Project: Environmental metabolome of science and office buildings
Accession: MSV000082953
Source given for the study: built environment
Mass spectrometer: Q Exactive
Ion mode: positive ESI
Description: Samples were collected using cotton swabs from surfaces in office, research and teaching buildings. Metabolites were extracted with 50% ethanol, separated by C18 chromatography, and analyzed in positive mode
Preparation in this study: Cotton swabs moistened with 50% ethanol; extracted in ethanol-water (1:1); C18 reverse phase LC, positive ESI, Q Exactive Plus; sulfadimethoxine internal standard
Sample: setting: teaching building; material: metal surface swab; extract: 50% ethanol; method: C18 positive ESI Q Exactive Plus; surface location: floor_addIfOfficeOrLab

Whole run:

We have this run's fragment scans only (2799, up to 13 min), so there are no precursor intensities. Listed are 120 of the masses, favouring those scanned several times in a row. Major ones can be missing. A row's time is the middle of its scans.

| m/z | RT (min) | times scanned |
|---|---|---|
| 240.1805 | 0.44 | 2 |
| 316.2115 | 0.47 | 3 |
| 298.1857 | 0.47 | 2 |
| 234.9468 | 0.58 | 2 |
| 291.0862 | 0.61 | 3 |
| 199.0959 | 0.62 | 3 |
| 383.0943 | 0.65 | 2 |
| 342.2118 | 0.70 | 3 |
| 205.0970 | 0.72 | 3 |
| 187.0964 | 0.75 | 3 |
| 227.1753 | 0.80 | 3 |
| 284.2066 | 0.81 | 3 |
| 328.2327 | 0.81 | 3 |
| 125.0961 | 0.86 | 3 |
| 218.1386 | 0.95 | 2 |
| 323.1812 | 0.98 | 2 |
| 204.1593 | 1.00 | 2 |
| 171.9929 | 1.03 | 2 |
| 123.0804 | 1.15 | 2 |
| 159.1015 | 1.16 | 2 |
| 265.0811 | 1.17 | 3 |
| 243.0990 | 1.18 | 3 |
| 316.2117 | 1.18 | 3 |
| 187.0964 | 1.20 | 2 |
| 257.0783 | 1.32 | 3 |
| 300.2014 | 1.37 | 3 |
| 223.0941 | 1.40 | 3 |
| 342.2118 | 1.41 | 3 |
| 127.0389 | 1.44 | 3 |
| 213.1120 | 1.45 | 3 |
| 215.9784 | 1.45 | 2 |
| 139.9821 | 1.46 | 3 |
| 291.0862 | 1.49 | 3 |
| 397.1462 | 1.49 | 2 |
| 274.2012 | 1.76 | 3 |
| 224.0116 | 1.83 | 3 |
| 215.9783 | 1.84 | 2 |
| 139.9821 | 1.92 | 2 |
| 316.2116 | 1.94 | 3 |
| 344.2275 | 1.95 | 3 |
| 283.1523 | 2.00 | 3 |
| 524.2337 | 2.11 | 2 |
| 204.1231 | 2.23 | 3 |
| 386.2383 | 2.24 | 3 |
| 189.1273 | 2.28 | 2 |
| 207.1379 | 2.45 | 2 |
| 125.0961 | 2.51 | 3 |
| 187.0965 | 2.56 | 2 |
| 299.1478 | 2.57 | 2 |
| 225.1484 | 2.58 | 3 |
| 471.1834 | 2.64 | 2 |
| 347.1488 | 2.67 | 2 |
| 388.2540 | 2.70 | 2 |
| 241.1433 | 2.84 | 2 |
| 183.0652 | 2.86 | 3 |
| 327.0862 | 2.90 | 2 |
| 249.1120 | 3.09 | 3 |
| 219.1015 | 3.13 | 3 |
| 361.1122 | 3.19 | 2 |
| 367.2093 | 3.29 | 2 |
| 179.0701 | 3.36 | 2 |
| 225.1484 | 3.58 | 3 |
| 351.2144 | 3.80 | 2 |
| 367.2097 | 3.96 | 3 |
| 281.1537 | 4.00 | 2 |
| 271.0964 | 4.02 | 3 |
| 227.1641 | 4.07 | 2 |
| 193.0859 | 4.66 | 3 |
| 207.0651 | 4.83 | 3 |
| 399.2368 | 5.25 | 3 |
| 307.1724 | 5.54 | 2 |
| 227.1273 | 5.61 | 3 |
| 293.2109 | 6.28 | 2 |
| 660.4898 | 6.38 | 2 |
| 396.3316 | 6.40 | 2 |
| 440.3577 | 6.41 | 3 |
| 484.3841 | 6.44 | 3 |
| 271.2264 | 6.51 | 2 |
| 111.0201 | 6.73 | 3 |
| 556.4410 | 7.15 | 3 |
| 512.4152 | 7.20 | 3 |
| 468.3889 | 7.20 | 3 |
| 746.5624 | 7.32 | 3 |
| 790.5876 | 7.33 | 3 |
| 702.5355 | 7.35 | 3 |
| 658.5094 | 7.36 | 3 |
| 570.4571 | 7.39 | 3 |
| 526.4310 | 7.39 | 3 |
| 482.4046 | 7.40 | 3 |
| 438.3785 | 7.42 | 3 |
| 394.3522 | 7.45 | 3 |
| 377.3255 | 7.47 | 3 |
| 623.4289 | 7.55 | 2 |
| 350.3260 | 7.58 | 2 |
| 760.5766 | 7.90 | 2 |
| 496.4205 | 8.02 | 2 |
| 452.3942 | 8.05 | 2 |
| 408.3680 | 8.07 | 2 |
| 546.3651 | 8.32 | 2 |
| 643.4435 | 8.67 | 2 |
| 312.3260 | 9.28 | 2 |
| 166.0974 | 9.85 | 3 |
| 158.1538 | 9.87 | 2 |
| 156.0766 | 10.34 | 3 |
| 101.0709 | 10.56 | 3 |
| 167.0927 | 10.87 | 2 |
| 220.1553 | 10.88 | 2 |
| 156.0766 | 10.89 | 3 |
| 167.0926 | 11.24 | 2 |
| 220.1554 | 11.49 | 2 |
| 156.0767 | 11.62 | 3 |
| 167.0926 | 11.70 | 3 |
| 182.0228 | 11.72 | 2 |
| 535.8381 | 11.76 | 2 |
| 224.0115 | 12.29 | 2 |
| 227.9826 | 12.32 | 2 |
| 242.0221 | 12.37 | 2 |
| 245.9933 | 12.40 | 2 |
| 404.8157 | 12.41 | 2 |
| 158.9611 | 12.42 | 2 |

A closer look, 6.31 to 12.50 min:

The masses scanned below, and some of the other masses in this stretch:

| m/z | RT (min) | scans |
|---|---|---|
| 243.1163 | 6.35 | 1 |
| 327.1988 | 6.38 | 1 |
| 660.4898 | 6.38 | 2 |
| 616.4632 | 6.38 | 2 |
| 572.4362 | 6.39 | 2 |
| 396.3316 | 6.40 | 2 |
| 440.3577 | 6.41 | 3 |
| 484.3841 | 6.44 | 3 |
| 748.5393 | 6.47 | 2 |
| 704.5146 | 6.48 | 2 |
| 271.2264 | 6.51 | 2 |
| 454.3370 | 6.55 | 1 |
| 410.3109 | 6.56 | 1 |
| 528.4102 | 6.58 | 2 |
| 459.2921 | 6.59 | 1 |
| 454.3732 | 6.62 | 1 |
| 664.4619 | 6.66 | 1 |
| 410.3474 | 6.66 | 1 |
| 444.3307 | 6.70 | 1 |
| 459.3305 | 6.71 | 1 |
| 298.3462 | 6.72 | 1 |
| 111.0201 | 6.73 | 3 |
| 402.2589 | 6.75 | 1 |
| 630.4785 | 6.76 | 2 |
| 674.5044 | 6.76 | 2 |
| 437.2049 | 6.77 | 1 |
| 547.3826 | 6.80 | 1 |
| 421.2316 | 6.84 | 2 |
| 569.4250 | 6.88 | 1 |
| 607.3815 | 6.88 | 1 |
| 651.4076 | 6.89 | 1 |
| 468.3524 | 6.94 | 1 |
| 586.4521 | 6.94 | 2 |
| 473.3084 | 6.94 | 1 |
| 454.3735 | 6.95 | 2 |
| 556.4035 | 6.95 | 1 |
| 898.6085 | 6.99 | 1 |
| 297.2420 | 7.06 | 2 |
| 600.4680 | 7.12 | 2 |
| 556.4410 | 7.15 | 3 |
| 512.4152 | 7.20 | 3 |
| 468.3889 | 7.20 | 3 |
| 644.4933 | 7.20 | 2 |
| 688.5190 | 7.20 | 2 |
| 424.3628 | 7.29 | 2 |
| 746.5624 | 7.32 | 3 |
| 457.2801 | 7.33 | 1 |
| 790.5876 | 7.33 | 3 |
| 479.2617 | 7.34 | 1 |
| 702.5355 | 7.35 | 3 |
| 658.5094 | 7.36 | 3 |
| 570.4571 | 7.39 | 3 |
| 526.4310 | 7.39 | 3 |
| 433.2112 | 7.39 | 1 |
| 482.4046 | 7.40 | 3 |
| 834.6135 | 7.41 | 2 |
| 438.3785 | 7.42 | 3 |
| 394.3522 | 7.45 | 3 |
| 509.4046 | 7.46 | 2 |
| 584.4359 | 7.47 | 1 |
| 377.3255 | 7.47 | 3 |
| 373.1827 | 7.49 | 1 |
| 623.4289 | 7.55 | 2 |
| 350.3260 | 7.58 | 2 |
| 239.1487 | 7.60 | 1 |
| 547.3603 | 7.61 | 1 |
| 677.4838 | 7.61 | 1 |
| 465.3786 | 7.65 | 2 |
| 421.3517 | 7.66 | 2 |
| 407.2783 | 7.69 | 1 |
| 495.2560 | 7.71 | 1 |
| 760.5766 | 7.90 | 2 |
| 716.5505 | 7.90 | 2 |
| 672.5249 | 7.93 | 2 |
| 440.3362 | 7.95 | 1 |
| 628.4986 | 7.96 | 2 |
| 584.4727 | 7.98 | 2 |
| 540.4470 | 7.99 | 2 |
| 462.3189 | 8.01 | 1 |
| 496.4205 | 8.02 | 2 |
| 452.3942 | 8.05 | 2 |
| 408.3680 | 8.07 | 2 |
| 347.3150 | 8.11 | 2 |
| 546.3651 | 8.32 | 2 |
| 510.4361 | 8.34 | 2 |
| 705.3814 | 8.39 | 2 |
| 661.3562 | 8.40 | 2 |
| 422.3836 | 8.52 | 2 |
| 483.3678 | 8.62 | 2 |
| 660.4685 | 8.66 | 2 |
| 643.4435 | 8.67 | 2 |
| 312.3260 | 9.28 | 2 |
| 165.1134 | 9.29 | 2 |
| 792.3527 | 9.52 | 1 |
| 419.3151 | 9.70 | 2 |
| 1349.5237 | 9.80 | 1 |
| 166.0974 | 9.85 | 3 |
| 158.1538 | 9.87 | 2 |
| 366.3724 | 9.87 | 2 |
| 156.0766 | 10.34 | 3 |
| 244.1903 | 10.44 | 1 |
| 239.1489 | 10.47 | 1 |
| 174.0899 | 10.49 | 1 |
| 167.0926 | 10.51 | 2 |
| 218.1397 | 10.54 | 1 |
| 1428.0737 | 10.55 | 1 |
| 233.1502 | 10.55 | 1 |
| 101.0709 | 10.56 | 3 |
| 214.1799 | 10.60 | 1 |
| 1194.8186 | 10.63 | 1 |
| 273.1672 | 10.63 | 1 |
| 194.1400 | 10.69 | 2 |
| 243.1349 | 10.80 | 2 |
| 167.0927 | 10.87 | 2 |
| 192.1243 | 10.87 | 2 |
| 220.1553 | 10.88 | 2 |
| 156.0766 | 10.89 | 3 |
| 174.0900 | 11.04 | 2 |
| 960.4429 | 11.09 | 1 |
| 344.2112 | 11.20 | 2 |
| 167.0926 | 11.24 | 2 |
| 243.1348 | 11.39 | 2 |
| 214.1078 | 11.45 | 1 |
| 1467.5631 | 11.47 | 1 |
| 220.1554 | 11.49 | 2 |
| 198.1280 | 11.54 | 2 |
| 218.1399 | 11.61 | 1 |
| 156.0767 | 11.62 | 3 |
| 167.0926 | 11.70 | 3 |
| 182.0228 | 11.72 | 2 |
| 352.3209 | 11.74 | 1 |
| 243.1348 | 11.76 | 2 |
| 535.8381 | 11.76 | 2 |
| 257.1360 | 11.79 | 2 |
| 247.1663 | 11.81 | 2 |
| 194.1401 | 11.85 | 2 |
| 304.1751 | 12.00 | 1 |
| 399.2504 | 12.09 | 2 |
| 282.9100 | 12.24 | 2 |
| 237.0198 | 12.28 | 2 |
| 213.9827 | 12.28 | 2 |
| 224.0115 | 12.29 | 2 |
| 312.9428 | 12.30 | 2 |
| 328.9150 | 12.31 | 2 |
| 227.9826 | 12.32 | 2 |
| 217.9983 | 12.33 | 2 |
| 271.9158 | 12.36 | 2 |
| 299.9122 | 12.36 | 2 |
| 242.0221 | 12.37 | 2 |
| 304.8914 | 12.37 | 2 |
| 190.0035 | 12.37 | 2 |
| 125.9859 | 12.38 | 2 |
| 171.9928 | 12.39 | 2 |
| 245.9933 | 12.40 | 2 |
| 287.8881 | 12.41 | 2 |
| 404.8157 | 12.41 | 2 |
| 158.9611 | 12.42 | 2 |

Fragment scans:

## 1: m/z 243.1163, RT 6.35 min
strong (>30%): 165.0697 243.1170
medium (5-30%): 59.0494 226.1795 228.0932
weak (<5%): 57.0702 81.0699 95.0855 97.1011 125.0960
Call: Tentative composition C19H15+. Confidence 0.86.
Assigned peaks: 165.0697 = C13H9+ loss of C6H6 | 228.0932 = C18H12+• | 243.1170 = C19H15+ precursor

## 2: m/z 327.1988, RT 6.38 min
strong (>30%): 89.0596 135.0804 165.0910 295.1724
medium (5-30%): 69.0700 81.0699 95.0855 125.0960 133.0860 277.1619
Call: C18H31O3S+; most likely C18H30O3S as [M+H]+. No structure assigned. Confidence 0.79.
Assigned peaks: 69.0700 = C5H9+ | 81.0699 = C6H9+ | 95.0855 = C7H11+ | 125.0960 = C8H13O+ | 135.0804 = C9H11O+ loss of C9H20O2S | 165.0910 = C10H13O2+ loss of C8H18OS | 277.1619 = C17H25OS+ | 295.1724 = C17H27O2S+ loss of CH4O

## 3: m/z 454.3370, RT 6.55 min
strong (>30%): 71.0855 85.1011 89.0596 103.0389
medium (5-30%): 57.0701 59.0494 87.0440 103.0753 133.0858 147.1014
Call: [M+NH4]+ of C22H44O8; a weak lead is CCCCCCCCCCOCCOCCOCCOCCOCCOCC(=O)O or something close to it. Confidence 0.57. Likely class: Carboxylic acids and derivatives.
Assigned peaks: 57.0701 = C4H9+ | 59.0494 = C3H7O+ | 71.0855 = C5H11+ | 85.1011 = C6H13+ | 87.0440 = C4H7O2+ | 89.0596 = C4H9O2+ | 103.0389 = C4H7O3+ | 103.0753 = C5H11O2+ | 133.0858 = C6H13O3+ | 147.1014 = C7H15O3+

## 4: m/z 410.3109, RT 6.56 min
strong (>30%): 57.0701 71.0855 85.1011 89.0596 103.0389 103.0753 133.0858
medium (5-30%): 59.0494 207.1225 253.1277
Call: [M+NH4]+ of C20H40O7; a weak lead is 2-[2-[2-[2-(2-decoxyethoxy)ethoxy]ethoxy]ethoxy]acetic acid, CCCCCCCCCCOCCOCCOCCOCCOCC(=O)O or something close to it. Confidence 0.57. Likely class: Carboxylic acids and derivatives.
Assigned peaks: 57.0701 = C4H9+ | 59.0494 = C3H7O+ | 71.0855 = C5H11+ | 85.1011 = C6H13+ | 89.0596 = C4H9O2+ | 103.0389 = C4H7O3+ | 103.0753 = C5H11O2+ | 133.0858 = C6H13O3+ | 207.1225 = C9H19O5+ | 253.1277 = C10H21O7+ loss of C10H23N

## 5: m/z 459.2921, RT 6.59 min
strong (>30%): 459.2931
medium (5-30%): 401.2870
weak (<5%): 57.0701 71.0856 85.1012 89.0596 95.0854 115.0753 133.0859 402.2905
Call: Elutes with scan 3, and the two masses fit one molecule, C22H44O8, as [M+NH4]+ there and [M+Na]+ here. [M+Na]+ of C22H44O8; a weak lead is CCCCCCCCCCOCCOCCOCCOCCOCCOCC(=O)O or something close to it. A better scan would help confirm this. Confidence 0.55.
Assigned peaks: 57.0701 = C4H9+ | 71.0856 = C5H11+ | 85.1012 = C6H13+ | 89.0596 = C4H9O2+ | 95.0854 = C7H11+ | 115.0753 = C6H11O2+ | 133.0859 = C6H13O3+ | 401.2870 = C20H42NaO6+ loss of C2H2O2 | 459.2931 = C22H44NaO8+ precursor

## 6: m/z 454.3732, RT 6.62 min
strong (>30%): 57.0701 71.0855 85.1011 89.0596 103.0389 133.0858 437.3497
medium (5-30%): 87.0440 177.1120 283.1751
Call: [M+NH4]+ of C23H48O7; a weak lead is CCCCCCCCCCCOCCOCCOCCOCCOCCOCCO or something close to it. Confidence 0.63. Likely class: Organooxygen compounds.
Assigned peaks: 57.0701 = C4H9+ | 71.0855 = C5H11+ | 85.1011 = C6H13+ | 87.0440 = C4H7O2+ | 89.0596 = C4H9O2+ | 103.0389 = C4H7O3+ | 133.0858 = C6H13O3+ | 177.1120 = C8H17O4+ | 283.1751 = C12H27O7+ loss of C11H25N

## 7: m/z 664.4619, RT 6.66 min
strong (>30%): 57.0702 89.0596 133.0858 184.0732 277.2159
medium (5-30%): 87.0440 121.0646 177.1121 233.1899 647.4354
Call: Precursor loses NH3 to 647.4354. Low-mass fragments fit 133.0858 C6H13O3+, 121.0646 C8H9O+, 89.0596 C4H9O2+, 87.0440 C4H7O2+, 57.0702 C4H9+. Possible markers: 133.0858 (polyethylene glycol unit), 89.0596 (polyethylene glycol unit).

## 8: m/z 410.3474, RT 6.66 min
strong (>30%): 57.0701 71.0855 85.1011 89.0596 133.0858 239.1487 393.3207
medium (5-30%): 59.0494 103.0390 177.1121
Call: [M+NH4]+ of C21H44O6; a weak lead is 2-[2-[2-[2-(2-undecoxyethoxy)ethoxy]ethoxy]ethoxy]ethanol, CCCCCCCCCCCOCCOCCOCCOCCOCCO or something close to it. Confidence 0.55. Likely class: Organooxygen compounds.
Assigned peaks: 57.0701 = C4H9+ | 59.0494 = C3H7O+ | 71.0855 = C5H11+ | 85.1011 = C6H13+ | 103.0390 = C4H7O3+ | 239.1487 = C10H23O6+ loss of C11H25N | 393.3207 = C21H45O6+ loss of NH3

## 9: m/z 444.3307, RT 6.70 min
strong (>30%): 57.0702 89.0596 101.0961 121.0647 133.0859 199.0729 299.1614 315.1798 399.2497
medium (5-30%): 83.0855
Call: [M+NH4]+ of C24H42O6; a weak lead is CC(C)(C)CC(C)(C)c1ccc(OCCOCCOCCOCCOCCO)cc1 or something close to it. Confidence 0.52. Likely class: Benzene and substituted derivatives.
Structure candidates for C24H42O6 [M+NH4]+, most likely first: CC(C)(C)CC(C)(C)c1ccc(OCCOCCOCCOCCOCCO)cc1 (0.35) | other (0.65)
Assigned peaks: 57.0702 = C4H9+ | 83.0855 = C6H11+ | 101.0961 = C6H13O+ | 121.0647 = C8H9O+ | 315.1798 = C16H27O6+ loss of C8H19N

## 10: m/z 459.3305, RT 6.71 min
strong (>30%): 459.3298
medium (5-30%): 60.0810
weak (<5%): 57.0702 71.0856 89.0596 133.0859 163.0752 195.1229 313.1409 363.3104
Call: Low-mass fragments fit 133.0859 C6H13O3+, 89.0596 C4H9O2+, 71.0856 C5H11+, 60.0810 C3H10N+, 57.0702 C4H9+. Possible markers: 133.0859 (polyethylene glycol unit), 89.0596 (polyethylene glycol unit).

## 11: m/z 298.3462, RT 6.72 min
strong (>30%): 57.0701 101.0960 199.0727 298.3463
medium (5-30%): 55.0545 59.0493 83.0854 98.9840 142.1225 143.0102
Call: Tentative composition C20H44N+. A better scan would help confirm this.

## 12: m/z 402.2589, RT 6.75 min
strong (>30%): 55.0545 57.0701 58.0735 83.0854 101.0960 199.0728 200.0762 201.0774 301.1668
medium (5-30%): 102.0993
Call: Low-mass fragments fit 101.0960 C6H13O+, 83.0854 C6H11+, 57.0701 C4H9+, 55.0545 C4H7+.

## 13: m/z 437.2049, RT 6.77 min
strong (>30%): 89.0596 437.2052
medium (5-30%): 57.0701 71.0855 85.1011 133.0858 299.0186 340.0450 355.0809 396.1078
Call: Low-mass fragments fit 133.0858 C6H13O3+, 89.0596 C4H9O2+, 85.1011 C6H13+, 71.0855 C5H11+, 57.0701 C4H9+. Possible markers: 133.0858 (polyethylene glycol unit), 89.0596 (polyethylene glycol unit).

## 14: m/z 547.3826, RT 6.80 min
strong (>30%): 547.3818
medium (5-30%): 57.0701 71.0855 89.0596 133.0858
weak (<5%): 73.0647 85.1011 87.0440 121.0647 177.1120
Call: C27H56NaO9+; most likely C27H56O9 as [M+Na]+. No structure assigned. This ion alone may not settle the call. Confidence 0.78.
Assigned peaks: 57.0701 = C4H9+ | 71.0855 = C5H11+ | 73.0647 = C4H9O+ | 85.1011 = C6H13+ | 87.0440 = C4H7O2+ | 89.0596 = C4H9O2+ | 121.0647 = C8H9O+ | 133.0858 = C6H13O3+ | 177.1120 = C8H17O4+ | 547.3818 = C27H56NaO9+ precursor

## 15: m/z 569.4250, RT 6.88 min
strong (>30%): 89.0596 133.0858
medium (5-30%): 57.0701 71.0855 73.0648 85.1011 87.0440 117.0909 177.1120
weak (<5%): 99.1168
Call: [M+H]+ of C29H60O10; a weak lead is CCCCCCCCCCCOCCOCCOCCOCCOCCOCCOCCOCCOCCO or something close to it. Confidence 0.53. Likely class: Organooxygen compounds.
Assigned peaks: 57.0701 = C4H9+ | 71.0855 = C5H11+ | 73.0648 = C4H9O+ | 85.1011 = C6H13+ | 87.0440 = C4H7O2+ | 89.0596 = C4H9O2+ | 117.0909 = C6H13O2+ | 133.0858 = C6H13O3+ | 177.1120 = C8H17O4+

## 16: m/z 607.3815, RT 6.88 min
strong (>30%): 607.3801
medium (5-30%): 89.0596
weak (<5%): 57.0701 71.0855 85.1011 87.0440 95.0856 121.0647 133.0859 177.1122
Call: Elutes with scan 15, and together they fit one molecule, C29H60O10, as [M+H]+ there and [M+K]+ here. [M+K]+ of C29H60O10; a weak lead is CCCCCCCCCCCOCCOCCOCCOCCOCCOCCOCCOCCOCCO or something close to it. Confidence 0.54. Likely class: Organooxygen compounds. This ion alone may not settle the call.
Assigned peaks: 57.0701 = C4H9+ | 71.0855 = C5H11+ | 85.1011 = C6H13+ | 87.0440 = C4H7O2+ | 89.0596 = C4H9O2+ | 95.0856 = C7H11+ | 121.0647 = C8H9O+ | 133.0859 = C6H13O3+ | 177.1122 = C8H17O4+ | 607.3801 = C29H60KO10+ precursor

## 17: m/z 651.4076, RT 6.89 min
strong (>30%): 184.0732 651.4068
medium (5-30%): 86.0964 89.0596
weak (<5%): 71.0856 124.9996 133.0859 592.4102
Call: Low-mass fragments fit 133.0859 C6H13O3+, 89.0596 C4H9O2+, 86.0964 C5H12N+.

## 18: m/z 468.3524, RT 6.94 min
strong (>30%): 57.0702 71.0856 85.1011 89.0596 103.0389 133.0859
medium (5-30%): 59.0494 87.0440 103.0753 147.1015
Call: [M+NH4]+ of C23H46O8; a weak lead is CCCCCCCCCCCOCCOCCOCCOCCOCCOCC(=O)O or something close to it. Confidence 0.56.
Assigned peaks: 57.0702 = C4H9+ | 59.0494 = C3H7O+ | 71.0856 = C5H11+ | 85.1011 = C6H13+ | 87.0440 = C4H7O2+ | 89.0596 = C4H9O2+ | 103.0389 = C4H7O3+ | 103.0753 = C5H11O2+ | 133.0859 = C6H13O3+ | 147.1015 = C7H15O3+

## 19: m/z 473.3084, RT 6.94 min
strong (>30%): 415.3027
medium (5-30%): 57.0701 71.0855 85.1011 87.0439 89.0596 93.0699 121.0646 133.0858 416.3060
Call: Elutes with scan 18, and the two masses fit one molecule, C23H46O8, as [M+NH4]+ there and [M+Na]+ here. Without that clue: Candidate ion formulas, none certain: C23H46NaO8+ 0.52. If right, neutral C23H46O8, [M+Na]+. Assuming C23H46NaO8+: fragments: 415.3027 C21H44NaO6+, 133.0858 C6H13O3+, 121.0646 C8H9O+, 93.0699 C7H9+, 89.0596 C4H9O2+, 87.0439 C4H7O2+, 85.1011 C6H13+, 71.0855 C5H11+, 57.0701 C4H9+.

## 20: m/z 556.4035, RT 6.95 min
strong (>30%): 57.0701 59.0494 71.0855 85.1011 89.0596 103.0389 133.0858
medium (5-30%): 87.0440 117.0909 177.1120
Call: C27H58NO10+; most likely C27H54O10 as [M+NH4]+. No structure assigned. A better scan would help confirm this. Confidence 0.85.
Assigned peaks: 57.0701 = C4H9+ | 59.0494 = C3H7O+ | 71.0855 = C5H11+ | 85.1011 = C6H13+ | 87.0440 = C4H7O2+ | 89.0596 = C4H9O2+ | 103.0389 = C4H7O3+ | 117.0909 = C6H13O2+ | 133.0858 = C6H13O3+ | 177.1120 = C8H17O4+

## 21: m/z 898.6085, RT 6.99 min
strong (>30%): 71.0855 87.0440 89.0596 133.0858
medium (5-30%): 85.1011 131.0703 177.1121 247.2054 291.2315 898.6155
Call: [M+NH4]+ of C45H84O16; a weak lead is CCCCCCCCCc1ccc(OCCOCCOCCOCCOCCOCCOCCOCCOCCOCCOCCOCCOCCOCCOCCO)cc1 or something close to it. Confidence 0.52.
Structure candidates for C45H84O16 [M+NH4]+, most likely first: CCCCCCCCCc1ccc(OCCOCCOCCOCCOCCOCCOCCOCCOCCOCCOCCOCCOCCOCCOCCO)cc1 (0.39) | CCC(C)CCC(CC)c1ccc(OCCOCCOCCOCCOCCOCCOCCOCCOCCOCCOCCOCCOCCOCCOCCO)cc1 (0.04) | other (0.57)
Assigned peaks: 71.0855 = C5H11+ | 85.1011 = C6H13+ | 87.0440 = C4H7O2+ | 89.0596 = C4H9O2+ | 131.0703 = C6H11O3+ | 133.0858 = C6H13O3+ | 177.1121 = C8H17O4+ | 247.2054 = C17H27O+ | 291.2315 = C19H31O2+ | 898.6155 = C45H88NO16+ precursor

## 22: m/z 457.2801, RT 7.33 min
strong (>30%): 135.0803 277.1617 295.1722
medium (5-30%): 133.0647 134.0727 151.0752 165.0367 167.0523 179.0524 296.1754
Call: C25H45O3S2+; most likely C25H44O3S2 as [M+H]+. No structure assigned. Confidence 0.82.
Assigned peaks: 133.0647 = C9H9O+ | 135.0803 = C9H11O+ | 151.0752 = C9H11O2+ | 165.0367 = C9H9OS+ | 167.0523 = C9H11OS+ | 179.0524 = C10H11OS+ | 277.1617 = C17H25OS+ | 295.1722 = C17H27O2S+ loss of C8H18OS

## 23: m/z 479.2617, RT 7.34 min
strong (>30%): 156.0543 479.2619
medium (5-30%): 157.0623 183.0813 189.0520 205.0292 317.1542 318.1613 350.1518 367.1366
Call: Appears at about the same time as scan 22, and together they fit one molecule, C25H44O3S2, as [M+H]+ there and [M+Na]+ here. So this ion is probably C25H44NaO3S2+.
Assigned peaks: 157.0623 = C9H10NaO+ | 189.0520 = C9H10NaO3+ | 317.1542 = C17H26NaO2S+ loss of C8H18OS | 318.1613 = C17H27NaO2S+• | 367.1366 = C17H28NaO3S2+ loss of C8H16 | 479.2619 = C25H44NaO3S2+ precursor

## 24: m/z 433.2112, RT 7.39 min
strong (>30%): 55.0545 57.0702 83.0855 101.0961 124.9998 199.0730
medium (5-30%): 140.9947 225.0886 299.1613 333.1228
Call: Low-mass fragments fit 101.0961 C6H13O+, 83.0855 C6H11+, 57.0702 C4H9+, 55.0545 C4H7+.

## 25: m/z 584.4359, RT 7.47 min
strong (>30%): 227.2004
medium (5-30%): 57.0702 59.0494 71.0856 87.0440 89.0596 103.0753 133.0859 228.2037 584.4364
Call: Likely CCCCCCCCCCCC(=O)OCCOCCOCCOCCOCCOCCOCCOCCOC or a close isomer (C29H58O10, [M+NH4]+). Confidence 0.71. Likely class: Fatty Acyls.
Assigned peaks: 57.0702 = C4H9+ | 59.0494 = C3H7O+ | 71.0856 = C5H11+ | 87.0440 = C4H7O2+ | 89.0596 = C4H9O2+ | 103.0753 = C5H11O2+ | 133.0859 = C6H13O3+ | 227.2004 = C14H27O2+ | 584.4364 = C29H62NO10+ precursor

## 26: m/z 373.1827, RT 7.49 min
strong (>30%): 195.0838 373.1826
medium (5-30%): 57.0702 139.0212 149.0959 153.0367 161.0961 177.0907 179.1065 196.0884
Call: Candidate ion formulas, none certain: C22H29O3S+ 0.88. Assuming C22H29O3S+: fragment formulas: 195.0838 C11H15OS+, 179.1065 C11H15O2+, 177.0907 C11H13O2+, 161.0961 C11H13O+, 153.0367 C8H9OS+, 149.0959 C10H13O+, 139.0212 C7H7OS+, 57.0702 C4H9+.

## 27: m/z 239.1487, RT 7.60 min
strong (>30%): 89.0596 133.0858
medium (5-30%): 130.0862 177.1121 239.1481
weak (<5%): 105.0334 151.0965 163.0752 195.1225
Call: Likely pentaethylene glycol, OCCOCCOCCOCCOCCO or a close isomer (C10H22O6, [M+H]+). Confidence 0.82. Likely class: Organooxygen compounds.
Structure candidates for C10H22O6 [M+H]+, most likely first: pentaethylene glycol, OCCOCCOCCOCCOCCO (0.44) | other (0.56)
Assigned peaks: 89.0596 = C4H9O2+ loss of C6H14O4 | 105.0334 = C7H5O+ | 133.0858 = C6H13O3+ loss of C4H10O3 | 151.0965 = C6H15O4+ loss of C4H8O2 | 177.1121 = C8H17O4+ loss of C2H6O2 | 239.1481 = C10H23O6+ precursor

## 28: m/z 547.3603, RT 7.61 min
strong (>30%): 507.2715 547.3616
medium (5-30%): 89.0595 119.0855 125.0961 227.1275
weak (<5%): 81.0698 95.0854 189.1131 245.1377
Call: Tentative composition C30H52NaO7+. A better scan would help confirm this.

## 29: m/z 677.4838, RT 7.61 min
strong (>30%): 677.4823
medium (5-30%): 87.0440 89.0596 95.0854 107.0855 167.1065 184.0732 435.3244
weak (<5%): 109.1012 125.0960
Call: Low-mass fragments fit 125.0960 C8H13O+, 109.1012 C8H13+, 107.0855 C8H11+, 95.0854 C7H11+, 89.0596 C4H9O2+, 87.0440 C4H7O2+. Possible markers: 89.0596 (polyethylene glycol unit).

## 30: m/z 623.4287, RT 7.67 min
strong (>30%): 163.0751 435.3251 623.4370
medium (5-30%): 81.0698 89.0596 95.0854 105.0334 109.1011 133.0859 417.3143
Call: Tentative composition C39H59O6+. A better scan would help confirm this. Confidence 0.88.
Assigned peaks: 81.0698 = C6H9+ | 95.0854 = C7H11+ | 105.0334 = C7H5O+ | 109.1011 = C8H13+ | 163.0751 = C10H11O2+ | 417.3143 = C30H41O+ | 435.3251 = C30H43O2+ loss of C9H16O4 | 623.4370 = C39H59O6+ precursor

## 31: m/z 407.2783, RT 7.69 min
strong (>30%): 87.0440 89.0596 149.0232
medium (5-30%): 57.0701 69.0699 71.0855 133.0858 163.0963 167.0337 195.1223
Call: C24H39O5+; most likely C24H38O5 as [M+H]+. No structure assigned. Confidence 0.84.
Assigned peaks: 57.0701 = C4H9+ | 69.0699 = C5H9+ | 71.0855 = C5H11+ | 87.0440 = C4H7O2+ | 149.0232 = C8H5O3+ | 163.0963 = C7H15O4+ | 167.0337 = C8H7O4+ | 195.1223 = C8H19O5+

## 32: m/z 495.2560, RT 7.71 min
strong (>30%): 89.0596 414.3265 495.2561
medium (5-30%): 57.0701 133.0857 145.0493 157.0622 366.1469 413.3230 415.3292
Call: Tentative composition C22H35N6O7+. This spectrum alone may not be enough to confirm it. Confidence 0.71.
Assigned peaks: 57.0701 = C4H9+ | 89.0596 = C4H9O2+ | 133.0857 = C6H13O3+ | 145.0493 = C6H9O4+ | 495.2561 = C22H35N6O7+ precursor

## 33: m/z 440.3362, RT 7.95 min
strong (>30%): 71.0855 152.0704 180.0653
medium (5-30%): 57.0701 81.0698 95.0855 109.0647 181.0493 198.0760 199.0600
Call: C25H46NO5+; most likely C25H45NO5 as [M+H]+. No structure assigned. Confidence 0.81.
Assigned peaks: 57.0701 = C4H9+ | 71.0855 = C5H11+ | 81.0698 = C6H9+ | 95.0855 = C7H11+ | 109.0647 = C7H9O+ | 152.0704 = C8H10NO2+ | 180.0653 = C9H10NO3+ | 181.0493 = C9H9O4+ | 198.0760 = C9H12NO4+ | 199.0600 = C9H11O5+

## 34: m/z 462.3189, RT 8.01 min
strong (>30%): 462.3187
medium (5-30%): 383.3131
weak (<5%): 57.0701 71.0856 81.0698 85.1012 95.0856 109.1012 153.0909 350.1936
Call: Comes out with scan 33, and the two masses fit one molecule, C25H45NO5, as [M+H]+ there and [M+Na]+ here. That would make the ion C25H45NNaO5+.
Assigned peaks: 57.0701 = C4H9+ | 71.0856 = C5H11+ | 81.0698 = C6H9+ | 85.1012 = C6H13+ | 95.0856 = C7H11+ | 109.1012 = C8H13+ | 153.0909 = C9H13O2+ | 350.1936 = C17H29NNaO5+ loss of C8H16 | 462.3187 = C25H45NNaO5+ precursor

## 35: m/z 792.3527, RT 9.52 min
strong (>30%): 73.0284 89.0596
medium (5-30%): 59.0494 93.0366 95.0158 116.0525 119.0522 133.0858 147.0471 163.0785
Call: Low-mass fragments fit 133.0858 C6H13O3+, 89.0596 C4H9O2+, 73.0284 C3H5O2+, 59.0494 C3H7O+. Possible markers: 133.0858 (polyethylene glycol unit), 89.0596 (polyethylene glycol unit).

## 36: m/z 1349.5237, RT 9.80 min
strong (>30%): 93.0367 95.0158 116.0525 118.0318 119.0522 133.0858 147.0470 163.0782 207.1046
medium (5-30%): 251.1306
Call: Low-mass fragments fit 133.0858 C6H13O3+. Possible markers: 133.0858 (polyethylene glycol unit).

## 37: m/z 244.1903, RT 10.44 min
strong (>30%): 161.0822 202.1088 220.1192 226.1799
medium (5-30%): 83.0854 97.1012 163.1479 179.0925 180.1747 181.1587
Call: C13H26NO3+; most likely C13H25NO3 as [M+H]+. No structure assigned. Confidence 0.90.
Structure candidates for C13H25NO3 [M+H]+, most likely first: 13-amino-13-oxotridecanoic acid, NC(=O)CCCCCCCCCCCC(=O)O (in silico) (0.13) | 12-formamidododecanoic acid, O=CNCCCCCCCCCCCC(=O)O (0.03) | other (0.84)
Assigned peaks: 83.0854 = C6H11+ loss of C7H15NO3 | 97.1012 = C7H13+ loss of C6H13NO3 | 163.1479 = C12H19+ | 180.1747 = C12H22N+ loss of CH2O2 + H2O | 181.1587 = C12H21O+ loss of CH5NO2 | 226.1799 = C13H24NO2+ loss of H2O

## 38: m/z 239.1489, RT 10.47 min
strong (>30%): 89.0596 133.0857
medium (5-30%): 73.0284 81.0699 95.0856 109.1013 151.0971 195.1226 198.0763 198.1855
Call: Likely pentaethylene glycol, OCCOCCOCCOCCOCCO (C10H22O6, [M+H]+). Confidence 0.76. Likely class: Organooxygen compounds.
Structure candidates for C10H22O6 [M+H]+, most likely first: pentaethylene glycol, OCCOCCOCCOCCOCCO (0.76) | other (0.24)
Assigned peaks: 73.0284 = C3H5O2+ | 81.0699 = C6H9+ | 89.0596 = C4H9O2+ (piece *CCOCCO) | 95.0856 = C7H11+ | 109.1013 = C8H13+ | 133.0857 = C6H13O3+ (piece *CCOCCOCCO) | 151.0971 = C6H15O4+ (piece *OCCOCCOCCO) | 195.1226 = C8H19O5+ loss of C2H4O

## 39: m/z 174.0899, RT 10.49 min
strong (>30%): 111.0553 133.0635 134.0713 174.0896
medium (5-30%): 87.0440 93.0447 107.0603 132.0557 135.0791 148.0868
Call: Low-mass fragments fit 134.0713 C7H8N3+, 132.0557 C7H6N3+, 107.0603 C6H7N2+.

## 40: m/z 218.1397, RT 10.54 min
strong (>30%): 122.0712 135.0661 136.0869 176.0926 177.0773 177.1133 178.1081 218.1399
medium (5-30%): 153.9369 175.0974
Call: Tentative composition C11H16N5+. Confidence 0.81.
Assigned peaks: 122.0712 = C6H8N3+ loss of C5H8N2 | 135.0661 = C6H7N4+ loss of C5H9N | 136.0869 = C7H10N3+ loss of C4H6N2 | 175.0974 = C9H11N4+ loss of C2H5N | 176.0926 = C8H10N5+ loss of C3H6 | 178.1081 = C8H12N5+ loss of C3H4 | 218.1399 = C11H16N5+ precursor

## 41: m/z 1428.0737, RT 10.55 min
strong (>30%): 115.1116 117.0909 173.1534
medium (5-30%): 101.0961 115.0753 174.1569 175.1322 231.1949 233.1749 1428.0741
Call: Low-mass fragments fit 173.1534 C10H21O2+, 117.0909 C6H13O2+, 115.1116 C7H15O+, 115.0753 C6H11O2+, 101.0961 C6H13O+.

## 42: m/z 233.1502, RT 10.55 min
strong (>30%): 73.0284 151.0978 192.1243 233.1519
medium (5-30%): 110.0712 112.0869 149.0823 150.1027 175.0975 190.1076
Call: Tentative composition C11H17N6+. This ion alone may not settle the call. Confidence 0.82.
Assigned peaks: 110.0712 = C5H8N3+ loss of C6H9N3 | 112.0869 = C5H10N3+ loss of C6H7N3 | 149.0823 = C7H9N4+ loss of C4H8N2 | 150.1027 = C8H12N3+ loss of C3H5N3 | 151.0978 = C7H11N4+ loss of C4H6N2 | 175.0975 = C9H11N4+ loss of C2H6N2 | 190.1076 = C9H12N5+ loss of C2H5N | 192.1243 = C9H14N5+ loss of C2H3N | 233.1519 = C11H17N6+ precursor

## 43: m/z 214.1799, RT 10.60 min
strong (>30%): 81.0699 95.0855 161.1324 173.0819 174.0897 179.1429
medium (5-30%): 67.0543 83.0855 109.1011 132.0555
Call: C12H24NO2+; most likely C12H20O2 as [M+NH4]+. No structure assigned. Confidence 0.76.
Assigned peaks: 67.0543 = C5H7+ loss of C7H17NO2 | 81.0699 = C6H9+ loss of C6H15NO2 | 83.0855 = C6H11+ loss of C6H13NO2 | 95.0855 = C7H11+ loss of C5H13NO2 | 109.1011 = C8H13+ loss of C4H11NO2 | 161.1324 = C12H17+ loss of 2 H2O + NH3 | 179.1429 = C12H19O+ loss of H2O + NH3

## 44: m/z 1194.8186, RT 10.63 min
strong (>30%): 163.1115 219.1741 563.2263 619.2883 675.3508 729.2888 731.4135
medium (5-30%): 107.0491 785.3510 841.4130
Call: Likely Antioxidant 1010, CC(C)(C)c1cc(CCC(=O)OCC(COC(=O)CCc2cc(C(C)(C)C)c(O)c(C(C)(C)C)c2)(COC(=O)CCc2cc(C(C)(C)C)c(O)c(C(C)(C)C)c2)COC(=O)CCc2cc(C(C)(C)C)c(O)c(C(C)(C)C)c2)cc(C(C)(C)C)c1O (C73H108O12, [M+NH4]+). Confidence 0.84.
Structure candidates for C73H108O12 [M+NH4]+, most likely first: Antioxidant 1010, CC(C)(C)c1cc(CCC(=O)OCC(COC(=O)CCc2cc(C(C)(C)C)c(O)c(C(C)(C)C)c2)(COC(=O)CCc2cc(C(C)(C)C)c(O)c(C(C)(C)C)c2)COC(=O)CCc2cc(C(C)(C)C)c(O)c(C(C)(C)C)c2)cc(C(C)(C)C)c1O (0.84) | other (0.16)
Assigned peaks: 107.0491 = C7H7O+ hydroxybenzyl | 163.1115 = C11H15O+ | 219.1741 = C15H23O+ (piece *Cc1cc(C(C)(C)C)c(O)c(C(C)(C)C)c1) | 675.3508 = C40H51O9+ | 729.2888 = C41H45O12+ | 731.4135 = C44H59O9+ | 785.3510 = C45H53O12+ | 841.4130 = C49H61O12+

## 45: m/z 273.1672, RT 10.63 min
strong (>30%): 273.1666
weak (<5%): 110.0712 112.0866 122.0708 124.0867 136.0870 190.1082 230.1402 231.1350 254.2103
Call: Tentative composition C12H26NaO5+. This ion alone may not settle the call.

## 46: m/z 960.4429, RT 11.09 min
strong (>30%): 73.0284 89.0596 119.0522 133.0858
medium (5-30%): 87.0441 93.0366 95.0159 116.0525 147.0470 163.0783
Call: Low-mass fragments fit 133.0858 C6H13O3+, 89.0596 C4H9O2+, 87.0441 C4H7O2+, 73.0284 C3H5O2+. Possible markers: 133.0858 (polyethylene glycol unit), 89.0596 (polyethylene glycol unit).

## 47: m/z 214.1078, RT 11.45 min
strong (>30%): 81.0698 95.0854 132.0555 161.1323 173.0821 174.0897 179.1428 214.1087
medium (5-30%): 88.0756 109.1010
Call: Tentative composition C11H12N5+. This spectrum alone may not be enough to confirm it.

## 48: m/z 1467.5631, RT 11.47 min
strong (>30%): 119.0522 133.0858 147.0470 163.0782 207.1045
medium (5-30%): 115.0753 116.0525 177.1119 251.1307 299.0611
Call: Low-mass fragments fit 133.0858 C6H13O3+, 115.0753 C6H11O2+. Possible markers: 133.0858 (polyethylene glycol unit).

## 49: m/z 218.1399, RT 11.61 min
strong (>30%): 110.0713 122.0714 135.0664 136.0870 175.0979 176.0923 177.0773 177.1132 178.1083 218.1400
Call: Tentative composition C11H16N5+. Confidence 0.81.
Assigned peaks: 110.0713 = C5H8N3+ loss of C6H8N2 | 122.0714 = C6H8N3+ loss of C5H8N2 | 135.0664 = C6H7N4+ loss of C5H9N | 136.0870 = C7H10N3+ loss of C4H6N2 | 175.0979 = C9H11N4+ loss of C2H5N | 176.0923 = C8H10N5+ loss of C3H6 | 178.1083 = C8H12N5+ loss of C3H4 | 218.1400 = C11H16N5+ precursor

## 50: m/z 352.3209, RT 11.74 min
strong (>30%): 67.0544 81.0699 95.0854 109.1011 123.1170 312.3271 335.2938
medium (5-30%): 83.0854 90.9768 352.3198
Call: Tentatively the lipid FA 22:3 (C22H38O2, [M+NH4]+). Confidence 0.51.
Assigned peaks: 67.0544 = C5H7+ | 81.0699 = C6H9+ | 83.0854 = C6H11+ | 95.0854 = C7H11+ | 109.1011 = C8H13+ | 123.1170 = C9H15+ | 335.2938 = C22H39O2+ loss of NH3 | 352.3198 = C22H42NO2+ precursor

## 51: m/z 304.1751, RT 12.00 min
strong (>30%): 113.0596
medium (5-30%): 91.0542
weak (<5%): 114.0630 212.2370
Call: [M+NH4]+ of C14H22O6; a weak lead is C=C(C)C(=O)OCCOCCOCCOC(=O)C(=C)C or something close to it. Confidence 0.52. Likely class: Carboxylic acids and derivatives.
Structure candidates for C14H22O6 [M+NH4]+, most likely first: C=C(C)C(=O)OCCOCCOCCOC(=O)C(=C)C (0.44) | other (0.56)
Assigned peaks: 91.0542 = C7H7+ | 113.0596 = C6H9O2+ loss of C8H17NO4

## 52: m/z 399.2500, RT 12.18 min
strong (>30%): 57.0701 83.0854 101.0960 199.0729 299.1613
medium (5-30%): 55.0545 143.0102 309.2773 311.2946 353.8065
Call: Likely Tri(butoxyethyl)phosphate, CCCCOCCOP(=O)(OCCOCCCC)OCCOCCCC (C18H39O7P, [M+H]+). Confidence 0.77. Likely class: Organic phosphoric acids and derivatives.
Structure candidates for C18H39O7P [M+H]+, most likely first: Tri(butoxyethyl)phosphate, CCCCOCCOP(=O)(OCCOCCCC)OCCOCCCC (0.77) | other (0.23)
Assigned peaks: 55.0545 = C4H7+ | 57.0701 = C4H9+ (piece *CCCC) | 83.0854 = C6H11+ | 101.0960 = C6H13O+ (piece *CCOCCCC) | 143.0102 = C2H8O5P+ | 199.0729 = C6H16O5P+ | 299.1613 = C12H28O6P+ (piece *OP(=O)(OCCOCCCC)OCCOCCCC)

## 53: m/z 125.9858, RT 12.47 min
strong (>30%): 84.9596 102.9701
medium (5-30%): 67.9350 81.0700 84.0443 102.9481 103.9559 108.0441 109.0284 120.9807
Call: No confident match or formula.

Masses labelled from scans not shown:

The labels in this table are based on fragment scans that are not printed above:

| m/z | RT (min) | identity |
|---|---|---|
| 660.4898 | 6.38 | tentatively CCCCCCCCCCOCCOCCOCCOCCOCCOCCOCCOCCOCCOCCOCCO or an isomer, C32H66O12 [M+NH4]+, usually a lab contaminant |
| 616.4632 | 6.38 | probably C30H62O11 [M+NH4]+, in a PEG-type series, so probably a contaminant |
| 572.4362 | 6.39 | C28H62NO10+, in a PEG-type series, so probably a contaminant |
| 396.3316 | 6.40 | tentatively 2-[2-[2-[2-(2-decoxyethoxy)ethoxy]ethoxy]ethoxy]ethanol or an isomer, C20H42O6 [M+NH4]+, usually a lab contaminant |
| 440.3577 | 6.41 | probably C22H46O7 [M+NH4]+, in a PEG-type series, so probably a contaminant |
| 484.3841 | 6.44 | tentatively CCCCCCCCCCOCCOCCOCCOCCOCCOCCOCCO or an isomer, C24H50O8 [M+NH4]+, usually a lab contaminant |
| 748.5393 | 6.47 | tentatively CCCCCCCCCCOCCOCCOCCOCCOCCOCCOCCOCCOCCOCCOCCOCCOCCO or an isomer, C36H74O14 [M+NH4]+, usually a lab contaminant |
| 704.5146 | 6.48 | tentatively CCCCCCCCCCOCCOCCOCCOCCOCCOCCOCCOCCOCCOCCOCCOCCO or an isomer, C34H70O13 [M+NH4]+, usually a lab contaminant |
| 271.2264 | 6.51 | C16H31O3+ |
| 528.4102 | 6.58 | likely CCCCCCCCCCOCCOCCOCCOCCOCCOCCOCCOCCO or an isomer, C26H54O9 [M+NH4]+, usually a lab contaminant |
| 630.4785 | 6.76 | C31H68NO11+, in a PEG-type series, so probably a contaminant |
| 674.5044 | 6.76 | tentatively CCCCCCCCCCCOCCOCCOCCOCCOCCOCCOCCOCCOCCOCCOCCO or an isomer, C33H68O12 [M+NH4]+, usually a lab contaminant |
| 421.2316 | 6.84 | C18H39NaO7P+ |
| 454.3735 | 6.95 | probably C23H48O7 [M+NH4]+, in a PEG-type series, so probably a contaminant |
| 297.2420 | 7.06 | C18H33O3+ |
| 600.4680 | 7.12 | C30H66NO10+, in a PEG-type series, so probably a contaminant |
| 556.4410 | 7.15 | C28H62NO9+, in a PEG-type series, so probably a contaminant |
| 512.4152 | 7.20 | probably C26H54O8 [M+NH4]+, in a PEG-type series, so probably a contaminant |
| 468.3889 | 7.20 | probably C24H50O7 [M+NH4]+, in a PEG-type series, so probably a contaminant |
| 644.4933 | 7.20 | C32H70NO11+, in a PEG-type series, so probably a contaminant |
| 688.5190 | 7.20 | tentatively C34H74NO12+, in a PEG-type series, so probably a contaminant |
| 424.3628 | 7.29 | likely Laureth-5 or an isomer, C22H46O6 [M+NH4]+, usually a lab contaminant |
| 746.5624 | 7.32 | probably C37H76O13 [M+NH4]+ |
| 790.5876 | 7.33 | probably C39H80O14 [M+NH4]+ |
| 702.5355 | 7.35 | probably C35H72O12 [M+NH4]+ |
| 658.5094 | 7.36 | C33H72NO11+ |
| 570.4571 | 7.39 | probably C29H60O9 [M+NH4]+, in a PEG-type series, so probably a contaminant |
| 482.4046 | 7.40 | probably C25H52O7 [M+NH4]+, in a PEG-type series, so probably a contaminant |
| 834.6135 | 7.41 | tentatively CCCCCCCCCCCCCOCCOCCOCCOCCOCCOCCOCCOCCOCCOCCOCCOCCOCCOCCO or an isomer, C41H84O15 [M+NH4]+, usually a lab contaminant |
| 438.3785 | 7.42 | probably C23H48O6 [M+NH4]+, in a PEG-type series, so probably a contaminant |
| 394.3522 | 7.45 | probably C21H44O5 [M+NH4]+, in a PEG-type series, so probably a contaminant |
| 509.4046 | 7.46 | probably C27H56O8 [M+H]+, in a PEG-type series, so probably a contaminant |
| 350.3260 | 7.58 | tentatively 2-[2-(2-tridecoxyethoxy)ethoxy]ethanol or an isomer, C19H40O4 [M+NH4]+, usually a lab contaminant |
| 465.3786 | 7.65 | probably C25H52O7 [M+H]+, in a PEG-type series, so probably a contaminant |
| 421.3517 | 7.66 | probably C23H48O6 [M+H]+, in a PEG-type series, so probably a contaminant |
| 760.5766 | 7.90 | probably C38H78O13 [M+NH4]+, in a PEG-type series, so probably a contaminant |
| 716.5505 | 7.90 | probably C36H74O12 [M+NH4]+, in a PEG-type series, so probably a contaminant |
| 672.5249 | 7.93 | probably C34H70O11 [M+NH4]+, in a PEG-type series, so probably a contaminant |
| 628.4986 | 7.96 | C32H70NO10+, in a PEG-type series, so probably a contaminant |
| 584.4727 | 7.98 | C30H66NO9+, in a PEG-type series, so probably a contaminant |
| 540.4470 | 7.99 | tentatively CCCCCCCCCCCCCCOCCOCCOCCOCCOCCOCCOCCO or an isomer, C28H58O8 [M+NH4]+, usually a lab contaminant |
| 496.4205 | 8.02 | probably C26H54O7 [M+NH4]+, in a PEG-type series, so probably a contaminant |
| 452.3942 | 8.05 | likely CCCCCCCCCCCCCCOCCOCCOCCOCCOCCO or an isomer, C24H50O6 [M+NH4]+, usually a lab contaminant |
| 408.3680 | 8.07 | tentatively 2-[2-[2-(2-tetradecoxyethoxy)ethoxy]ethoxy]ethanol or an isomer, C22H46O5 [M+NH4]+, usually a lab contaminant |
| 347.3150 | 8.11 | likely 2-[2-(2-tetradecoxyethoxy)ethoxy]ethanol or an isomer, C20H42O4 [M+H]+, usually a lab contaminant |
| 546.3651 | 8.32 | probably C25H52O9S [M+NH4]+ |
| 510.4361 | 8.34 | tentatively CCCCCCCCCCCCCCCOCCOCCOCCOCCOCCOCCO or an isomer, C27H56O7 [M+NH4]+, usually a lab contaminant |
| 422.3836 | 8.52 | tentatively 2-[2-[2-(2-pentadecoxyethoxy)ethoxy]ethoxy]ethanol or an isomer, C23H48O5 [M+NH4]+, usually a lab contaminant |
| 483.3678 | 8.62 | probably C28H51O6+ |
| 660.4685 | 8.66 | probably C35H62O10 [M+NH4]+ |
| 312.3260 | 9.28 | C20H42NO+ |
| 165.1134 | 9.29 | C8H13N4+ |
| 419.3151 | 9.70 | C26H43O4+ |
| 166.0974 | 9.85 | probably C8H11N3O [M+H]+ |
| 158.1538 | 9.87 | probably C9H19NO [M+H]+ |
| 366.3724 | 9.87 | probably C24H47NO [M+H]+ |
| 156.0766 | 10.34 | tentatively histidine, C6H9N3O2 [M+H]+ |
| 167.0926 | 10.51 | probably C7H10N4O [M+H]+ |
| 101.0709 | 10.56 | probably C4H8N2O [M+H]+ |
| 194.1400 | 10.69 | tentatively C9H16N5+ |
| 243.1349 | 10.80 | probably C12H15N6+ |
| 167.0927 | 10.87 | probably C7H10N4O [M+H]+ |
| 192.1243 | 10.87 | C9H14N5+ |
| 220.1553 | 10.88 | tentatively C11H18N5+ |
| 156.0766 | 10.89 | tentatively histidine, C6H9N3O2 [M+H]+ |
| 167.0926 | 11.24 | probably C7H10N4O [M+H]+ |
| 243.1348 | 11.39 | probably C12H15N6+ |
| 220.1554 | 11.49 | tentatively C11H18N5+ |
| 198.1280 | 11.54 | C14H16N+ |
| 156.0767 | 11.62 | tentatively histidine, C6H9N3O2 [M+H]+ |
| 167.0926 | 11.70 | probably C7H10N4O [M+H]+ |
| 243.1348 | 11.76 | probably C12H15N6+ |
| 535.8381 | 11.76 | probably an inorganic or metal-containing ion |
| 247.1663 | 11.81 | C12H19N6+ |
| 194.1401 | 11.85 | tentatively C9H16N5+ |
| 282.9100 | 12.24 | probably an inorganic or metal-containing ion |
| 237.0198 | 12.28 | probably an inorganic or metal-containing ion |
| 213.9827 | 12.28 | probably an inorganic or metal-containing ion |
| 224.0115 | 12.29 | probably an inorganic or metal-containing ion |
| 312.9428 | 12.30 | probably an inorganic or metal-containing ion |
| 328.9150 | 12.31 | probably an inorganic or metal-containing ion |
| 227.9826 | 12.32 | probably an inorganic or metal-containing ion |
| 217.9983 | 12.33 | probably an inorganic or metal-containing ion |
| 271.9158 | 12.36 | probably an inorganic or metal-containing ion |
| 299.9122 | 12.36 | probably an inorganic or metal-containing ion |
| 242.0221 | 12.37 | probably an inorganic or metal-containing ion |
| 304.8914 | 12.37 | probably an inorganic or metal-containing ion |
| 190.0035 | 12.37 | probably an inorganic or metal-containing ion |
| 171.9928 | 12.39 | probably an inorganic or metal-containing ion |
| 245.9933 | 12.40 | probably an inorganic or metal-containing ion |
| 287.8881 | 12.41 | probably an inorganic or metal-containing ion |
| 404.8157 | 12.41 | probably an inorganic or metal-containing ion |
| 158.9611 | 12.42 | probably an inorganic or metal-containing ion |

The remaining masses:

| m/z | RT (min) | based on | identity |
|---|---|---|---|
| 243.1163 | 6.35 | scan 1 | tentatively C19H15+ |
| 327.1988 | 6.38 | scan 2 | probably C18H30O3S [M+H]+ |
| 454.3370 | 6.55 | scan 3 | tentatively CCCCCCCCCCOCCOCCOCCOCCOCCOCC(=O)O or an isomer, C22H44O8 [M+NH4]+, usually a lab contaminant |
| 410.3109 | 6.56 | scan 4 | tentatively 2-[2-[2-[2-(2-decoxyethoxy)ethoxy]ethoxy]ethoxy]acetic acid or an isomer, C20H40O7 [M+NH4]+, usually a lab contaminant |
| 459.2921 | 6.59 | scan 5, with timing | probably [M+Na]+ of the molecule that gives 454.3370 (tentatively CCCCCCCCCCOCCOCCOCCOCCOCCOCC(=O)O or an isomer), usually a lab contaminant |
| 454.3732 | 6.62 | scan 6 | tentatively CCCCCCCCCCCOCCOCCOCCOCCOCCOCCO or an isomer, C23H48O7 [M+NH4]+, usually a lab contaminant |
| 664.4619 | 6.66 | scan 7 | unknown |
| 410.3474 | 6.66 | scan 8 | tentatively 2-[2-[2-[2-(2-undecoxyethoxy)ethoxy]ethoxy]ethoxy]ethanol or an isomer, C21H44O6 [M+NH4]+, usually a lab contaminant |
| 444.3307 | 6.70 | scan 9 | tentatively CC(C)(C)CC(C)(C)c1ccc(OCCOCCOCCOCCOCCO)cc1 or an isomer, C24H42O6 [M+NH4]+, usually a lab contaminant |
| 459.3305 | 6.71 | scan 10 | unknown |
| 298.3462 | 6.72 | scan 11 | tentatively C20H44N+ |
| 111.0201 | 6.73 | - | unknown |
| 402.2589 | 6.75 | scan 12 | unknown |
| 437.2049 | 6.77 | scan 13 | unknown |
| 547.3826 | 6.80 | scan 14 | probably C27H56O9 [M+Na]+ |
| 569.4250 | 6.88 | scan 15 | tentatively CCCCCCCCCCCOCCOCCOCCOCCOCCOCCOCCOCCOCCO or an isomer, C29H60O10 [M+H]+, usually a lab contaminant |
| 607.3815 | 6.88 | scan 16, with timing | probably [M+K]+ of the molecule that gives 569.4250 (tentatively CCCCCCCCCCCOCCOCCOCCOCCOCCOCCOCCOCCOCCO or an isomer), usually a lab contaminant |
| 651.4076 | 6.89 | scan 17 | unknown |
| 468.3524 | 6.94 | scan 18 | tentatively CCCCCCCCCCCOCCOCCOCCOCCOCCOCC(=O)O or an isomer, C23H46O8 [M+NH4]+, usually a lab contaminant |
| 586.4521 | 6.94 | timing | probably [M+NH4]+ of the molecule that gives 569.4250 (tentatively CCCCCCCCCCCOCCOCCOCCOCCOCCOCCOCCOCCOCCO or an isomer), usually a lab contaminant |
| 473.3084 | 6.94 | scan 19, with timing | probably [M+Na]+ of the molecule that gives 468.3524 (tentatively CCCCCCCCCCCOCCOCCOCCOCCOCCOCC(=O)O or an isomer), usually a lab contaminant |
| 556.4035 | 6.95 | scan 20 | probably C27H54O10 [M+NH4]+, in a PEG-type series, so probably a contaminant |
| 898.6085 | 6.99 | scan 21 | tentatively CCCCCCCCCc1ccc(OCCOCCOCCOCCOCCOCCOCCOCCOCCOCCOCCOCCOCCOCCOCCO)cc1 or an isomer, C45H84O16 [M+NH4]+, usually a lab contaminant |
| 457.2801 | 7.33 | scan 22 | probably C25H44O3S2 [M+H]+ |
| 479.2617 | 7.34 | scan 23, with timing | probably [M+Na]+ of the molecule that gives 457.2801 (C25H44O3S2) |
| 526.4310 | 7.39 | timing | probably [M+NH4]+ of the molecule that gives 509.4046 (C27H56O8), in a PEG-type series, so probably a contaminant |
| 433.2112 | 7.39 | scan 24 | unknown |
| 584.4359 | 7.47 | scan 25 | likely CCCCCCCCCCCC(=O)OCCOCCOCCOCCOCCOCCOCCOCCOC or an isomer, C29H58O10 [M+NH4]+, usually a lab contaminant |
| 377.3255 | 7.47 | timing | probably [M+H]+ of the molecule that gives 394.3522 (C21H44O5), in a PEG-type series, so probably a contaminant |
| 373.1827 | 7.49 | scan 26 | unknown |
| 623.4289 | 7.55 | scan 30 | tentatively C39H59O6+ |
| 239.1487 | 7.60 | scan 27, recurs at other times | likely pentaethylene glycol or an isomer, C10H22O6 [M+H]+, usually a lab contaminant (perhaps background, or a peak's tail) |
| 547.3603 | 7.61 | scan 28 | tentatively C30H52NaO7+ |
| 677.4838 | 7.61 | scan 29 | unknown |
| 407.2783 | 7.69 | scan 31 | probably C24H38O5 [M+H]+ |
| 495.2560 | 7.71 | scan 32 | tentatively C22H35N6O7+ |
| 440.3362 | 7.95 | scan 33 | probably C25H45NO5 [M+H]+ |
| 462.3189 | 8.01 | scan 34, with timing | probably [M+Na]+ of the molecule that gives 440.3362 (C25H45NO5) |
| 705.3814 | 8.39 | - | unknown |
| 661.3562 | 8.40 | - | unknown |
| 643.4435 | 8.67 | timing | probably [M+H]+ of the molecule that gives 660.4685 (C35H62O10) |
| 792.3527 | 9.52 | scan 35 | unknown |
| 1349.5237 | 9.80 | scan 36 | unknown |
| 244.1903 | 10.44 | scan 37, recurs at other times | probably C13H25NO3 [M+H]+ (perhaps background, or a peak's tail) |
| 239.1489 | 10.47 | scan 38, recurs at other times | likely pentaethylene glycol, C10H22O6 [M+H]+, usually a lab contaminant (perhaps background, or a peak's tail) |
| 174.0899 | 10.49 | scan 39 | unknown |
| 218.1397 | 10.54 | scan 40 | tentatively C11H16N5+ |
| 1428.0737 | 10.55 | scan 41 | unknown |
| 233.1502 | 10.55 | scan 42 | tentatively C11H17N6+ |
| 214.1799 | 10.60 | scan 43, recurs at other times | probably C12H20O2 [M+NH4]+ (perhaps background, or a peak's tail) |
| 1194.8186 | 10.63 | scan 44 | likely Antioxidant 1010, C73H108O12 [M+NH4]+, usually a lab contaminant |
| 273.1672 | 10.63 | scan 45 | tentatively C12H26NaO5+ |
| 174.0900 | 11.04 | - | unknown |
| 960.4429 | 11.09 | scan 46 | unknown |
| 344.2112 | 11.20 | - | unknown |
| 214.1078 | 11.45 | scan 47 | tentatively C11H12N5+ |
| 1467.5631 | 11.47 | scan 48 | unknown |
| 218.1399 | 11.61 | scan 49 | tentatively C11H16N5+ |
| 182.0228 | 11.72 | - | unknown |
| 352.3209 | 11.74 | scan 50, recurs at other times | tentatively FA 22:3, C22H38O2 [M+NH4]+ (perhaps background, or a peak's tail) |
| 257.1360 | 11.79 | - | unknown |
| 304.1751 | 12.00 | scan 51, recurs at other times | tentatively C=C(C)C(=O)OCCOCCOCCOC(=O)C(=C)C or an isomer, C14H22O6 [M+NH4]+, usually a lab contaminant (perhaps background, or a peak's tail) |
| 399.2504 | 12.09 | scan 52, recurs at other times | likely Tri(butoxyethyl)phosphate, C18H39O7P [M+H]+, usually a lab contaminant (perhaps background, or a peak's tail) |
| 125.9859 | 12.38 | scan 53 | unknown |

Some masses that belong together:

- At 6.55 min, 2 masses probably come from one molecule, tentatively CCCCCCCCCCOCCOCCOCCOCCOCCOCC(=O)O or an isomer (C22H44O8), usually a lab contaminant: 454.3370 [M+NH4]+ and 459.2921 [M+Na]+.
- At 6.88 min, 3 masses probably come from one molecule, tentatively CCCCCCCCCCCOCCOCCOCCOCCOCCOCCOCCOCCOCCO or an isomer (C29H60O10), usually a lab contaminant: 569.4250 [M+H]+, 586.4521 [M+NH4]+ and 607.3815 [M+K]+.
- At 6.94 min, 2 masses probably come from one molecule, tentatively CCCCCCCCCCCOCCOCCOCCOCCOCCOCC(=O)O or an isomer (C23H46O8), usually a lab contaminant: 468.3524 [M+NH4]+ and 473.3084 [M+Na]+.
- At 7.33 min, 2 masses probably come from one molecule, C25H44O3S2: 457.2801 [M+H]+ and 479.2617 [M+Na]+.
- At 7.45 min, 2 masses probably come from one molecule, C21H44O5, in a PEG-type series, so probably a contaminant: 394.3522 [M+NH4]+ and 377.3255 [M+H]+.
- At 7.46 min, 2 masses probably come from one molecule, C27H56O8, in a PEG-type series, so probably a contaminant: 509.4046 [M+H]+ and 526.4310 [M+NH4]+.
- At 7.95 min, 2 masses probably come from one molecule, C25H45NO5: 440.3362 [M+H]+ and 462.3189 [M+Na]+.
- At 8.66 min, 2 masses probably come from one molecule, C35H62O10: 660.4685 [M+NH4]+ and 643.4435 [M+H]+.